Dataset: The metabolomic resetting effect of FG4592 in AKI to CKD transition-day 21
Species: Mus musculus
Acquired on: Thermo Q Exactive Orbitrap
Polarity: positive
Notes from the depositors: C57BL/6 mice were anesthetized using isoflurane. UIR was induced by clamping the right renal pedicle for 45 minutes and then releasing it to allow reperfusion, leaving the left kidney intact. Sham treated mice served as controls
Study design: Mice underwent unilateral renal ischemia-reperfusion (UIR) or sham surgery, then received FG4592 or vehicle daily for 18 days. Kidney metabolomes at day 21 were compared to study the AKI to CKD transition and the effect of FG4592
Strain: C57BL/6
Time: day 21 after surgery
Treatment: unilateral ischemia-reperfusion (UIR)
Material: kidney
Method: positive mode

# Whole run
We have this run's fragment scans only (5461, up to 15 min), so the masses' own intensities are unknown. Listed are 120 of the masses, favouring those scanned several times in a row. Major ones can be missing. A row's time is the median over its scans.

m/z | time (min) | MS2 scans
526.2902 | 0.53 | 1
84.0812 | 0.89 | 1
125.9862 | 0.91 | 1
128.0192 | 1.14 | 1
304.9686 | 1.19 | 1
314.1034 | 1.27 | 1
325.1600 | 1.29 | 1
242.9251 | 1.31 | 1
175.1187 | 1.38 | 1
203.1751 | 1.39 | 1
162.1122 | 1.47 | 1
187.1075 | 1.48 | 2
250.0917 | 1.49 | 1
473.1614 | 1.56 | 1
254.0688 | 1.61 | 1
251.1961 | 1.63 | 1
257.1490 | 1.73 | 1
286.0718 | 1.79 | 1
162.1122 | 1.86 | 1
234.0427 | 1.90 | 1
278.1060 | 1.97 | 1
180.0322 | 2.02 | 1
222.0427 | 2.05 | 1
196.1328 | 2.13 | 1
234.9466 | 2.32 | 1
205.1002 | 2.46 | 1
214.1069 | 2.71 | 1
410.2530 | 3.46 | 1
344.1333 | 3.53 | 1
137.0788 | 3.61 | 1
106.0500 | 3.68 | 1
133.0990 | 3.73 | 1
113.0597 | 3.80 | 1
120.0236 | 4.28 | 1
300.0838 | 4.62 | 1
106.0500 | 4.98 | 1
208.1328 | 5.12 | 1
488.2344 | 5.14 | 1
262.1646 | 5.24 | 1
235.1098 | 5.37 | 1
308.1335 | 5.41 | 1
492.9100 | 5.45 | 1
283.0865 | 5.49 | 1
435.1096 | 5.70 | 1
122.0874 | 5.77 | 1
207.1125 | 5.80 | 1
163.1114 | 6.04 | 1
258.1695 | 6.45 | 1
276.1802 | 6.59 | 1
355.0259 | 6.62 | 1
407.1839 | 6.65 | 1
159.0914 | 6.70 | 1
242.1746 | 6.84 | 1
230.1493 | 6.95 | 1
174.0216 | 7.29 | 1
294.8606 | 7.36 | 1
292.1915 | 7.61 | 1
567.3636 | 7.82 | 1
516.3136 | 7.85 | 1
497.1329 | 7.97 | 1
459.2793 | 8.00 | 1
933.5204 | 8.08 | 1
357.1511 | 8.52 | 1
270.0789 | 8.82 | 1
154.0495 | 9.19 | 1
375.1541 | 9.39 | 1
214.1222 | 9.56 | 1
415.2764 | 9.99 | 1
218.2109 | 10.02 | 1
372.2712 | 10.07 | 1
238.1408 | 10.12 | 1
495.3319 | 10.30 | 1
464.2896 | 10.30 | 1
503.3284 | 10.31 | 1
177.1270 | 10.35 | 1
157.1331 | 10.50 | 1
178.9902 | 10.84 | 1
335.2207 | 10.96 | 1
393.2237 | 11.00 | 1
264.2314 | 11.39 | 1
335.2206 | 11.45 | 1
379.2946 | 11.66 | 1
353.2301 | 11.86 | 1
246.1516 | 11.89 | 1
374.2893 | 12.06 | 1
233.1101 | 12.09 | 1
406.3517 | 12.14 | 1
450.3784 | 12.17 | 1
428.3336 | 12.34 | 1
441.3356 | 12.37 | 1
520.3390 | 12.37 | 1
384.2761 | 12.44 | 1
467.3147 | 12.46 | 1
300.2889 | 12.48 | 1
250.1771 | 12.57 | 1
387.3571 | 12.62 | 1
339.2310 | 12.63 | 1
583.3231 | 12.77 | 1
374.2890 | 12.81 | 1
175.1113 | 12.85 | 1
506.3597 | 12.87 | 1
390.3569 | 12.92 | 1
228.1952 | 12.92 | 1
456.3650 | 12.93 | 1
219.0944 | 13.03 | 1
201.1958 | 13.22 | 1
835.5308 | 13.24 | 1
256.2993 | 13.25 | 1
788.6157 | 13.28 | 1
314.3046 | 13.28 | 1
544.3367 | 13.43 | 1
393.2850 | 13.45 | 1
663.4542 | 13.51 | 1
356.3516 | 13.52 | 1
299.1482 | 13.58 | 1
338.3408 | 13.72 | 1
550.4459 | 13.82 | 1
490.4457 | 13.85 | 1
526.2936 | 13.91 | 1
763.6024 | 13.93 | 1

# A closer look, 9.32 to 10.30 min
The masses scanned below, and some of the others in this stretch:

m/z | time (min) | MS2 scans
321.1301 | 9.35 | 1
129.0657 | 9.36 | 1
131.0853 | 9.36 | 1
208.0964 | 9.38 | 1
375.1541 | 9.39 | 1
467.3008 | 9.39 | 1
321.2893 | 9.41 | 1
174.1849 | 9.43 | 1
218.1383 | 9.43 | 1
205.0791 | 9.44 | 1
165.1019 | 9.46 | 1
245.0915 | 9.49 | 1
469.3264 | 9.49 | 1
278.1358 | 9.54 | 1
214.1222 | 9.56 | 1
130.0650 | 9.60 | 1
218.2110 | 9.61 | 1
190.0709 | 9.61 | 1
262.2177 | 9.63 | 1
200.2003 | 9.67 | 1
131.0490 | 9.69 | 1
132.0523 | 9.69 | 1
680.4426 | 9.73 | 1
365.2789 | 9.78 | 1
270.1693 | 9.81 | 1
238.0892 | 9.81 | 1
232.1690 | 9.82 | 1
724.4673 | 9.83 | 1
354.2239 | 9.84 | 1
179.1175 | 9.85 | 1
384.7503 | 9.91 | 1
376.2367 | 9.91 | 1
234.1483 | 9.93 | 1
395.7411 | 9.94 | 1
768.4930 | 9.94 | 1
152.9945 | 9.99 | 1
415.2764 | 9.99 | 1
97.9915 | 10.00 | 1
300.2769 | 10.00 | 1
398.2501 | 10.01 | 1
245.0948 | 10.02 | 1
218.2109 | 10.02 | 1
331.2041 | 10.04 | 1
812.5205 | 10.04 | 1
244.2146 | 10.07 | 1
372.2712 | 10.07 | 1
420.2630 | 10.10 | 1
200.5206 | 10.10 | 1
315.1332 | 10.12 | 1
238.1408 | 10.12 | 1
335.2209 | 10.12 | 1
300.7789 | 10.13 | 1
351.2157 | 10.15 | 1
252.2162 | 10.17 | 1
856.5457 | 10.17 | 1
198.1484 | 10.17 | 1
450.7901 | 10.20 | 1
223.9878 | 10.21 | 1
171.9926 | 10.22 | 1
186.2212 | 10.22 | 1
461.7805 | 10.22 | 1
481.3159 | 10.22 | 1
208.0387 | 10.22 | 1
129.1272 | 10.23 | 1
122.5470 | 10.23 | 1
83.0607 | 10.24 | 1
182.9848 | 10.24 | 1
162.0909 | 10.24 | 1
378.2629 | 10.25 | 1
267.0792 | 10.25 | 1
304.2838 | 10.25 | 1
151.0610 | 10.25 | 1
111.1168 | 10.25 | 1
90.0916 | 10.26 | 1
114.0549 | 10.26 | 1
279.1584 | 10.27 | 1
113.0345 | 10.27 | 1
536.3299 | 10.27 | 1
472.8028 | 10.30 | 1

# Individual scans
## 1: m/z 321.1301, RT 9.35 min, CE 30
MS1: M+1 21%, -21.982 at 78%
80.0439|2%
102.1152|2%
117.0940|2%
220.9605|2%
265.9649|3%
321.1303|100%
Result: Ion formula C15H22NaO6+; adduct and structure open. Another ion of the same compound would help confirm this.

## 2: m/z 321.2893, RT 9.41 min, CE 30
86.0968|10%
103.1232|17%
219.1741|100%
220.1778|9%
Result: Likely formula C20H36N2O ([M+H]+, ion C20H37N2O+). Confidence 0.90. Likely class: Benzene and substituted derivatives.
Annotated peaks:
  219.1741 C15H23O+ (C5H14N2 lost)
  103.1232 C5H15N2+
  86.0968 C5H12N+
Ranked candidates for C20H36N2O [M+H]+:
  CC(C)(C)c1cc(CNCCCCCN)cc(C(C)(C)C)c1O (in silico) 0.09
  CN(C)CCCNCc1cc(C(C)(C)C)c(O)c(C(C)(C)C)c1 (in silico) 0.06
  something else 0.85

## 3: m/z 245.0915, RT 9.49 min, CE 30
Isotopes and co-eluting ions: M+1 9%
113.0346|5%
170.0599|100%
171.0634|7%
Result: Likely formula C13H12N2O3 ([M+H]+, ion C13H13N2O3+). Confidence 0.95.
Annotated peaks:
  170.0599 C11H8NO+ (C2H5NO2 lost)
  113.0346 C4H5N2O2+ (C9H8O lost)
Ranked candidates for C13H12N2O3 [M+H]+:
  2-[3-(1H-indol-2-yl)prop-2-enoylamino]acetic acid, O=C(O)CNC(=O)C=Cc1cc2ccccc2[nH]1 0.29
  Indolyl-3-acryloylglycine, O=C(O)CNC(=O)C=Cc1c[nH]c2ccccc12 0.22
  something else 0.49

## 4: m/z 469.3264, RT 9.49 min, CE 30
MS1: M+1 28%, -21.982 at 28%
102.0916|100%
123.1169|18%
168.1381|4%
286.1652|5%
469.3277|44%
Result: Ion formula probably C25H45N2O6+. Confidence 0.52.
Annotated peaks:
  469.3277 C25H45N2O6+ precursor
  286.1652 C14H24NO5+ (C11H21NO lost)
  168.1381 C10H18NO+
  123.1169 C9H15+
  102.0916 C5H12NO+

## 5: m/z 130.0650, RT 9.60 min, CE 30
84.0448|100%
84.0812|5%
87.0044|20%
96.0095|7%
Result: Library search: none. Formula: undetermined. The spectrum may be mixed.

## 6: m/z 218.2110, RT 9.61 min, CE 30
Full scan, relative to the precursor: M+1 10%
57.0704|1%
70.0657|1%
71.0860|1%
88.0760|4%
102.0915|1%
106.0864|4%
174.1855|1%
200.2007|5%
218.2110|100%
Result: Ion formula C12H28NO2+; adduct and structure open. Confidence 1.00. Likely class: Organonitrogen compounds.
Annotated peaks:
  218.2110 C12H28NO2+ precursor
  200.2007 C12H26NO+ (H2O lost)
  174.1855 C10H24NO+ (C2H4O lost)
  106.0864 C4H12NO2+ (C8H16 lost)
  102.0915 C5H12NO+ (C7H16O lost)
  88.0760 C4H10NO+ (C8H18O lost)
  71.0860 C5H11+ (C7H17NO2 lost)
  70.0657 C4H8N+
  57.0704 C4H9+ (C8H19NO2 lost)

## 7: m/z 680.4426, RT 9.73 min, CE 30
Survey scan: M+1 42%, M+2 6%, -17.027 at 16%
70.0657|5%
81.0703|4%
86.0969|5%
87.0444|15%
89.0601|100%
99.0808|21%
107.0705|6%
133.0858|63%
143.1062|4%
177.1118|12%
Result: Likely formula C30H62O15 ([M+NH4]+, ion C30H66NO15+). Confidence 0.86. Likely class: Organooxygen compounds.
Annotated peaks:
  177.1118 C8H17O4+
  143.1062 C8H15O2+
  133.0858 C6H13O3+
  107.0705 C4H11O3+
  99.0808 C6H11O+
  89.0601 C4H9O2+
  87.0444 C4H7O2+
  81.0703 C6H9+
Ranked candidates for C30H62O15 [M+NH4]+:
  CCOCCOCCOCCOCCOCCOCCOCCOCCOCCOCCOCCOCCOCCOCCO 0.43
  OCCOCCOCCOCCOCCOCCOCCCCOCCOCCOCCOCCOCCOCCOCCO 0.17
  something else 0.40

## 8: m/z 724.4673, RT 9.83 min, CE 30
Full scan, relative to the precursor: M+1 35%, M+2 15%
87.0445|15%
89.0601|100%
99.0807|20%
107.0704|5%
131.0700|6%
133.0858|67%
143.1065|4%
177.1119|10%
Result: Ion formula probably C32H70NO16+. Confidence 0.59.
Annotated peaks:
  177.1119 C8H17O4+
  143.1065 C8H15O2+
  133.0858 C6H13O3+
  131.0700 C6H11O3+
  107.0704 C4H11O3+
  99.0807 C6H11O+
  89.0601 C4H9O2+
  87.0445 C4H7O2+
Ranked candidates for C32H66O16 [M+NH4]+:
  OCCOCCOCCOCCOCCOCCOCCOCCCCOCCOCCOCCOCCOCCOCCOCCO (in silico) 0.11
  CCOCCOCCOCCOCCOCCOCCOCCOCCOCCOCCOCCOCCOCCOCCOCCO 0.04
  something else 0.85

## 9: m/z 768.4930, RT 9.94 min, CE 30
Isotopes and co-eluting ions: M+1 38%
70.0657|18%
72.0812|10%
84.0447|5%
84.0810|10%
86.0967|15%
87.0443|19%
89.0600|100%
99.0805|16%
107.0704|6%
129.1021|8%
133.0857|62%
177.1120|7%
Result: Likely formula C34H70O17 ([M+NH4]+, ion C34H74NO17+). Confidence 0.88. Likely class: Organooxygen compounds.
Annotated peaks:
  177.1120 C8H17O4+
  133.0857 C6H13O3+
  107.0704 C4H11O3+
  99.0805 C6H11O+
  89.0600 C4H9O2+
  87.0443 C4H7O2+
Ranked candidates for C34H70O17 [M+NH4]+:
  CCC(CO)(COCCOCCOCCOCCOCCOCCOCCO)COCCOCCOCCOCCOCCOCCOCCO (in silico) 0.07
  CCC(COCCOCCOCCOCCO)(COCCOCCOCCOCCOCCO)COCCOCCOCCOCCOCCO (in silico) 0.04
  something else 0.89

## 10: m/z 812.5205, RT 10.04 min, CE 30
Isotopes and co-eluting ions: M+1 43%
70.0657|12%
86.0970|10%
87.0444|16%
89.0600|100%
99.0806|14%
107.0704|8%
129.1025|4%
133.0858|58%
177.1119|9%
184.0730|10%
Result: Likely formula C36H74O18 ([M+NH4]+, ion C36H78NO18+). Confidence 0.88.
Annotated peaks:
  177.1119 C8H17O4+
  133.0858 C6H13O3+
  107.0704 C4H11O3+
  99.0806 C6H11O+
  89.0600 C4H9O2+
  87.0444 C4H7O2+

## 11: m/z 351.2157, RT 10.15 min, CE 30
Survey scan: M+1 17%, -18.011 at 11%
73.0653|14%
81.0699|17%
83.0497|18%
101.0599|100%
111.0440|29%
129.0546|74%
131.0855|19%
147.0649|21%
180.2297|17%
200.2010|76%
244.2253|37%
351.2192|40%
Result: Ion formula probably C20H31O5+. Confidence 0.88.
Annotated peaks:
  351.2192 C20H31O5+ precursor
  147.0649 C6H11O4+
  131.0855 C10H11+
  129.0546 C6H9O3+
  111.0440 C6H7O2+
  101.0599 C5H9O2+
  83.0497 C5H7O+
  81.0699 C6H9+
  73.0653 C4H9O+
Ranked candidates for C20H30O5 [M+H]+:
  4-(5-octoxy-5-oxopentoxy)benzoic acid, CCCCCCCCOC(=O)CCCCOc1ccc(C(=O)O)cc1 0.12
  something else 0.88

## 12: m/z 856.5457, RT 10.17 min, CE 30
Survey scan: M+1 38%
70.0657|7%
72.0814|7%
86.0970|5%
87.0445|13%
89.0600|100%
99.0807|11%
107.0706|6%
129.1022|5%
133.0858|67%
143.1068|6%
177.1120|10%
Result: Ion formula probably C38H82NO19+. Confidence 0.66. Likely class: Organooxygen compounds.
Annotated peaks:
  177.1120 C8H17O4+
  143.1068 C8H15O2+
  133.0858 C6H13O3+
  107.0706 C4H11O3+
  99.0807 C6H11O+
  89.0600 C4H9O2+
  87.0445 C4H7O2+
Ranked candidates for C38H78O19 [M+NH4]+:
  CCC(CO)(COCCOCCOCCOCCOCCOCCOCCOCCO)COCCOCCOCCOCCOCCOCCOCCOCCO (in silico) 0.08
  OCCOCCOCCOCCOCCOCCOCCOCCOCCCCOCCOCCOCCOCCOCCOCCOCCOCCOCCO 0.04
  something else 0.88

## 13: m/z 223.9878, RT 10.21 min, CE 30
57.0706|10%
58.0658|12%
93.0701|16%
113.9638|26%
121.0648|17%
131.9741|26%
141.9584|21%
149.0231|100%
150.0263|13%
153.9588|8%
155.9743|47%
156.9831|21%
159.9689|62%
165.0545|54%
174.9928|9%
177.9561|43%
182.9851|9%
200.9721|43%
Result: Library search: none. Formula: undetermined. Small ions: 149.0231 C8H5O3+. The spectrum may be mixed.

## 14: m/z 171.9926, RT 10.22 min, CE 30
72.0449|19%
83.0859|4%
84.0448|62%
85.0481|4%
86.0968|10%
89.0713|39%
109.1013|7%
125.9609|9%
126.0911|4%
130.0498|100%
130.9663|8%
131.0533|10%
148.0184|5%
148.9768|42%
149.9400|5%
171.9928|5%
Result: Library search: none. Formula: undetermined. The spectrum may be mixed.

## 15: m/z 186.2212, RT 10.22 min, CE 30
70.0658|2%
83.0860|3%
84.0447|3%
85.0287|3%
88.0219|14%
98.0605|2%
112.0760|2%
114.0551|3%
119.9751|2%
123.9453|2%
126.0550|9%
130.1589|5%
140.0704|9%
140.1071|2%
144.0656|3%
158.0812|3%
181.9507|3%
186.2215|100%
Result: Ion formula probably C12H28N+. Possibly formed in the source. The spectrum may be mixed.

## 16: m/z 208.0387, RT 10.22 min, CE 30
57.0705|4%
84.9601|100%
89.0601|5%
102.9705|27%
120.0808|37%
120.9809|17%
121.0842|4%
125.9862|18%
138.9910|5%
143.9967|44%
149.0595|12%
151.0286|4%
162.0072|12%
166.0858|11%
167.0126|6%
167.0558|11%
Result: Reads as calcium adduct ion (CaC7H10N3O2+). Confidence 0.80. The spectrum may be mixed.

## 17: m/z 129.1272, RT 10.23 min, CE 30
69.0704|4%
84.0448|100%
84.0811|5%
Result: Ion formula probably C8H17O+. Another ion of the same compound would help confirm this. Some main peaks are unassigned, so the spectrum may be mixed. The spectrum may be mixed.

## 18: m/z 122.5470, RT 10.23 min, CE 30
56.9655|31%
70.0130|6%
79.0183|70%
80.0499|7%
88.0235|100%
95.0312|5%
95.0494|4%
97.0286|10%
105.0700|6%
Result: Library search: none. Formula: undetermined. The spectrum may be mixed.

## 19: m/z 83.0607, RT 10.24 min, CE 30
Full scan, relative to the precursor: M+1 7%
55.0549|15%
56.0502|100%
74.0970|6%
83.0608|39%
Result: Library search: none. Formula: undetermined. Mass differences fit HCN to 56.0502.

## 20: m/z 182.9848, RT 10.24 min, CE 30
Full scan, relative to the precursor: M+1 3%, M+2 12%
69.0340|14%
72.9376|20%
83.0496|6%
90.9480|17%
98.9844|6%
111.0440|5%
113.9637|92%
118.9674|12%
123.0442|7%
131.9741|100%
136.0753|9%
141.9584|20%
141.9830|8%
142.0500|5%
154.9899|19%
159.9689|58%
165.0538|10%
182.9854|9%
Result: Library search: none. Formula: undetermined. Mass differences fit CO to 154.9899.

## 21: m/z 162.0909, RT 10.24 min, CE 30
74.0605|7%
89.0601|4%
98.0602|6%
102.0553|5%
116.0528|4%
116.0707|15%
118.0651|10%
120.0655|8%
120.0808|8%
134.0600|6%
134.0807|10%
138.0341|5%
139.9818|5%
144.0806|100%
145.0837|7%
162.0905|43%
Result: Likely formula C10H11NO ([M+H]+, ion C10H12NO+). Confidence 0.77. The spectrum may be mixed.
Annotated peaks:
  162.0905 C10H12NO+ precursor
  144.0806 C10H10N+ (H2O lost)
  134.0600 C8H8NO+ (C2H4 lost)
  120.0808 C8H10N+ (C2H2O lost)
  118.0651 C8H8N+ (C2H4O lost)
  98.0602 C5H8NO+ (C5H4 lost)
  74.0605 C3H8NO+ (C7H4 lost)

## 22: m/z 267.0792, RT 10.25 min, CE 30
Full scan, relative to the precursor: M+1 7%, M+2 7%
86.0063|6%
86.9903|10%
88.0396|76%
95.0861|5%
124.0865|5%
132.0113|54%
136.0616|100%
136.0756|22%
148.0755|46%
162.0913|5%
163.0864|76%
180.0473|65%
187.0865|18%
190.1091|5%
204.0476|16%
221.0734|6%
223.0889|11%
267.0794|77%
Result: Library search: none. Formula: undetermined. Small ions: 163.0864 C9H11N2O+, 162.0913 C10H12NO+, 148.0755 C9H10NO+, 136.0756 C8H10NO+, 136.0616 C5H6N5+, 88.0396 C3H6NO2+.

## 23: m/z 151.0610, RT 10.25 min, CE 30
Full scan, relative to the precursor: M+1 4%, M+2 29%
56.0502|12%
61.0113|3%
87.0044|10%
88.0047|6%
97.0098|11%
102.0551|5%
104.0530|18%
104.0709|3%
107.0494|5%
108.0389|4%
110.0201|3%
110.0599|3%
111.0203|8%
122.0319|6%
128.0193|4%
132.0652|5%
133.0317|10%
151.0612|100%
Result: Ion formula probably C6H7N4O+. The call may need more than this one scan.

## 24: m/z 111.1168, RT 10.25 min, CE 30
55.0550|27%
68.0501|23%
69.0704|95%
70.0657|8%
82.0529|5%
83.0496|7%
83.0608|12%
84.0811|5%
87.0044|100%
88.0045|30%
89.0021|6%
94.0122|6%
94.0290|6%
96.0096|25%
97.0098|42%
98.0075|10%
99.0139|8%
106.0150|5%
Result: Ion formula probably C8H15+. Some main peaks are unassigned, so the spectrum may be mixed. The spectrum may be mixed.

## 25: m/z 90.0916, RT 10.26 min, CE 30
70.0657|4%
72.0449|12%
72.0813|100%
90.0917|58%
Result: Likely Dimethylethanolamine, CN(C)CCO (C4H11NO, [M+H]+). Confidence 0.77. The spectrum may be mixed.
Annotated peaks:
  90.0917 C4H12NO+ precursor
  72.0813 C4H10N+ (H2O lost)
Ranked candidates for C4H11NO [M+H]+:
  Dimethylethanolamine, CN(C)CCO 0.77
  something else 0.23

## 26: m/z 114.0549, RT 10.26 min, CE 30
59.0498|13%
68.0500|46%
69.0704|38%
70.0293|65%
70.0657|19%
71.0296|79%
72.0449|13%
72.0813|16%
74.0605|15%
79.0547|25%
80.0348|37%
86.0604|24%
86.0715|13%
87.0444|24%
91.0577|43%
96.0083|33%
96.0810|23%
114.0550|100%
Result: Likely formula C5H7NO2 ([M+H]+, ion C5H8NO2+). The spectrum may be mixed.

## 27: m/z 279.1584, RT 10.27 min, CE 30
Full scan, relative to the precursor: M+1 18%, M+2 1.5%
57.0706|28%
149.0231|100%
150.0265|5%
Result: Tentatively Dibutyl phthalate, CCCCOC(=O)c1ccccc1C(=O)OCCCC or a related isomer (C16H22O4, [M+H]+). Confidence 0.55. Likely class: Benzene and substituted derivatives.
Annotated peaks:
  149.0231 C8H5O3+ (C8H18O lost)
  57.0706 C4H9+

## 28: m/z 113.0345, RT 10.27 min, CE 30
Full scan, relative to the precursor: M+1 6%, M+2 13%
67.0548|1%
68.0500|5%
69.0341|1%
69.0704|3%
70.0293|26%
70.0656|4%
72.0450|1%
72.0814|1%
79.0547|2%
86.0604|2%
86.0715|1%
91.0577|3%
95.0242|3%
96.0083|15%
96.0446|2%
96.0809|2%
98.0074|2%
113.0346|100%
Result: [M+H]+ of C4H4N2O2; best candidate, uncertain: Uracil, O=c1cc[nH]c(=O)[nH]1. Confidence 0.56.
Annotated peaks:
  113.0346 C4H5N2O2+ precursor
  96.0083 C4H2NO2+ (NH3 lost)
  95.0242 C4H3N2O+ (H2O lost)
  70.0293 C3H4NO+ (HNCO lost)
Ranked candidates for C4H4N2O2 [M+H]+:
  Uracil, O=c1cc[nH]c(=O)[nH]1 0.56
  something else 0.44

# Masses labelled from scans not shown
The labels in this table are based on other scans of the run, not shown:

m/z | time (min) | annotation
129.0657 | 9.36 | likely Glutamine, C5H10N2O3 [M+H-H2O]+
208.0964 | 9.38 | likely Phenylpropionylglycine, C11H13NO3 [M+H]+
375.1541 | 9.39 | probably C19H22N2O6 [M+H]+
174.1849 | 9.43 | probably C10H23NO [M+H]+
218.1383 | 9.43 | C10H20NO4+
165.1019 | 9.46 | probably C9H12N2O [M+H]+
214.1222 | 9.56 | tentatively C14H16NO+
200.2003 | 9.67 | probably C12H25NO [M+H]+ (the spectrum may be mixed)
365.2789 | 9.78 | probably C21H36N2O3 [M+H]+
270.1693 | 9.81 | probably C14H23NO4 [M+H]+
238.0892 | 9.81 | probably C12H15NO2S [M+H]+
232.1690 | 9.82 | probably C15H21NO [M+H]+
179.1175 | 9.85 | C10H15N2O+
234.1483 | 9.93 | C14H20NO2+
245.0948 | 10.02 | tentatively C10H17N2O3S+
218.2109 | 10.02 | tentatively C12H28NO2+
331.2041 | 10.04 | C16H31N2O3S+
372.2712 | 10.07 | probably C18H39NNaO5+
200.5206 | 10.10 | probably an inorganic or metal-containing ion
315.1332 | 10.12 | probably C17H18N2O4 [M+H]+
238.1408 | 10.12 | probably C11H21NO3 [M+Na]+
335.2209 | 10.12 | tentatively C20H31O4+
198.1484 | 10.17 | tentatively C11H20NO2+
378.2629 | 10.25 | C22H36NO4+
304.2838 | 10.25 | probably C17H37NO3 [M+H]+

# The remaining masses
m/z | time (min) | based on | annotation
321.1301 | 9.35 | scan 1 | probably C15H22NaO6+
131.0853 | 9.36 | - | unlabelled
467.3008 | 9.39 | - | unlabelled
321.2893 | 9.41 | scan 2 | probably C20H36N2O [M+H]+
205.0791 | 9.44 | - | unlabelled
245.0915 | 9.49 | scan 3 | probably C13H12N2O3 [M+H]+
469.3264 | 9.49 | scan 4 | tentatively C25H45N2O6+
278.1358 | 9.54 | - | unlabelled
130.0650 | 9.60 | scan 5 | unlabelled
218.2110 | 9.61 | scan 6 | C12H28NO2+
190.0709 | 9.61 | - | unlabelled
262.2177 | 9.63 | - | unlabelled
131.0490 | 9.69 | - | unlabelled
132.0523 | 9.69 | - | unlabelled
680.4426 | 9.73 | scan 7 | probably C30H62O15 [M+NH4]+
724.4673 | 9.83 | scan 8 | tentatively C32H70NO16+
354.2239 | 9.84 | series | likely an ethoxylated polymer, one of a series 44.026 Da apart in neutral mass
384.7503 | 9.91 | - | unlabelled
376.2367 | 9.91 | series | likely an ethoxylated polymer, one of a series 44.026 Da apart in neutral mass
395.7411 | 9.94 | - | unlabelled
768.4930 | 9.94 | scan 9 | probably C34H70O17 [M+NH4]+
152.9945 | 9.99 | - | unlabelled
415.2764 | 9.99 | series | likely an ethoxylated polymer, one of a series 44.026 Da apart in neutral mass
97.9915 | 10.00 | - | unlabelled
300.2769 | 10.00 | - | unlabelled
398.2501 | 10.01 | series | likely an ethoxylated polymer, one of a series 44.026 Da apart in neutral mass
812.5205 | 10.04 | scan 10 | probably C36H74O18 [M+NH4]+
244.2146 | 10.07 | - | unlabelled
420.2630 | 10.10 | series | likely an ethoxylated polymer, one of a series 44.026 Da apart in neutral mass
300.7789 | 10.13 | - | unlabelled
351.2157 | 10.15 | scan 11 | tentatively C20H31O5+
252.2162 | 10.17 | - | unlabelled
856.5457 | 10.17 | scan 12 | tentatively C38H82NO19+
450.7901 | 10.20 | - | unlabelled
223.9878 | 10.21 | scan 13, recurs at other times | unlabelled (perhaps background, or a peak's tail)
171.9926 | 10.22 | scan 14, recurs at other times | unlabelled (perhaps background, or a peak's tail)
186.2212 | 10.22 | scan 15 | tentatively C12H28N+ (the spectrum may be mixed)
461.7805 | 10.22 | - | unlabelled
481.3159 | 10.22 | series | likely an ethoxylated polymer, one of a series 44.026 Da apart in neutral mass
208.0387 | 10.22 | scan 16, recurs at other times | probably a calcium adduct ion (perhaps background, or a peak's tail)
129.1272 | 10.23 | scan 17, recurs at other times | tentatively C8H17O+ (the spectrum may be mixed) (perhaps background, or a peak's tail)
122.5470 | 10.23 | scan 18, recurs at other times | unlabelled (perhaps background, or a peak's tail)
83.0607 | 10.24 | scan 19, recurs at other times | unlabelled (perhaps background, or a peak's tail)
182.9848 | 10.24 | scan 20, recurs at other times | unlabelled (perhaps background, or a peak's tail)
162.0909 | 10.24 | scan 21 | probably C10H11NO [M+H]+ (the spectrum may be mixed)
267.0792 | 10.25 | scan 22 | unlabelled
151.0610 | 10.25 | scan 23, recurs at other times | tentatively C6H7N4O+ (perhaps background, or a peak's tail)
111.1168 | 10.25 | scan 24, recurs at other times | tentatively C8H15+ (the spectrum may be mixed) (perhaps background, or a peak's tail)
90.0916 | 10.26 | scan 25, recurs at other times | likely Dimethylethanolamine, C4H11NO [M+H]+ (the spectrum may be mixed) (perhaps background, or a peak's tail)
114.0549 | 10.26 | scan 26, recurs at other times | probably C5H7NO2 [M+H]+ (the spectrum may be mixed) (perhaps background, or a peak's tail)
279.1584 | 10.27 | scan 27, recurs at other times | tentatively Dibutyl phthalate or an isomer, C16H22O4 [M+H]+, usually a lab contaminant (perhaps background, or a peak's tail)
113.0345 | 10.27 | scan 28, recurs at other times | tentatively Uracil, C4H4N2O2 [M+H]+ (perhaps background, or a peak's tail)
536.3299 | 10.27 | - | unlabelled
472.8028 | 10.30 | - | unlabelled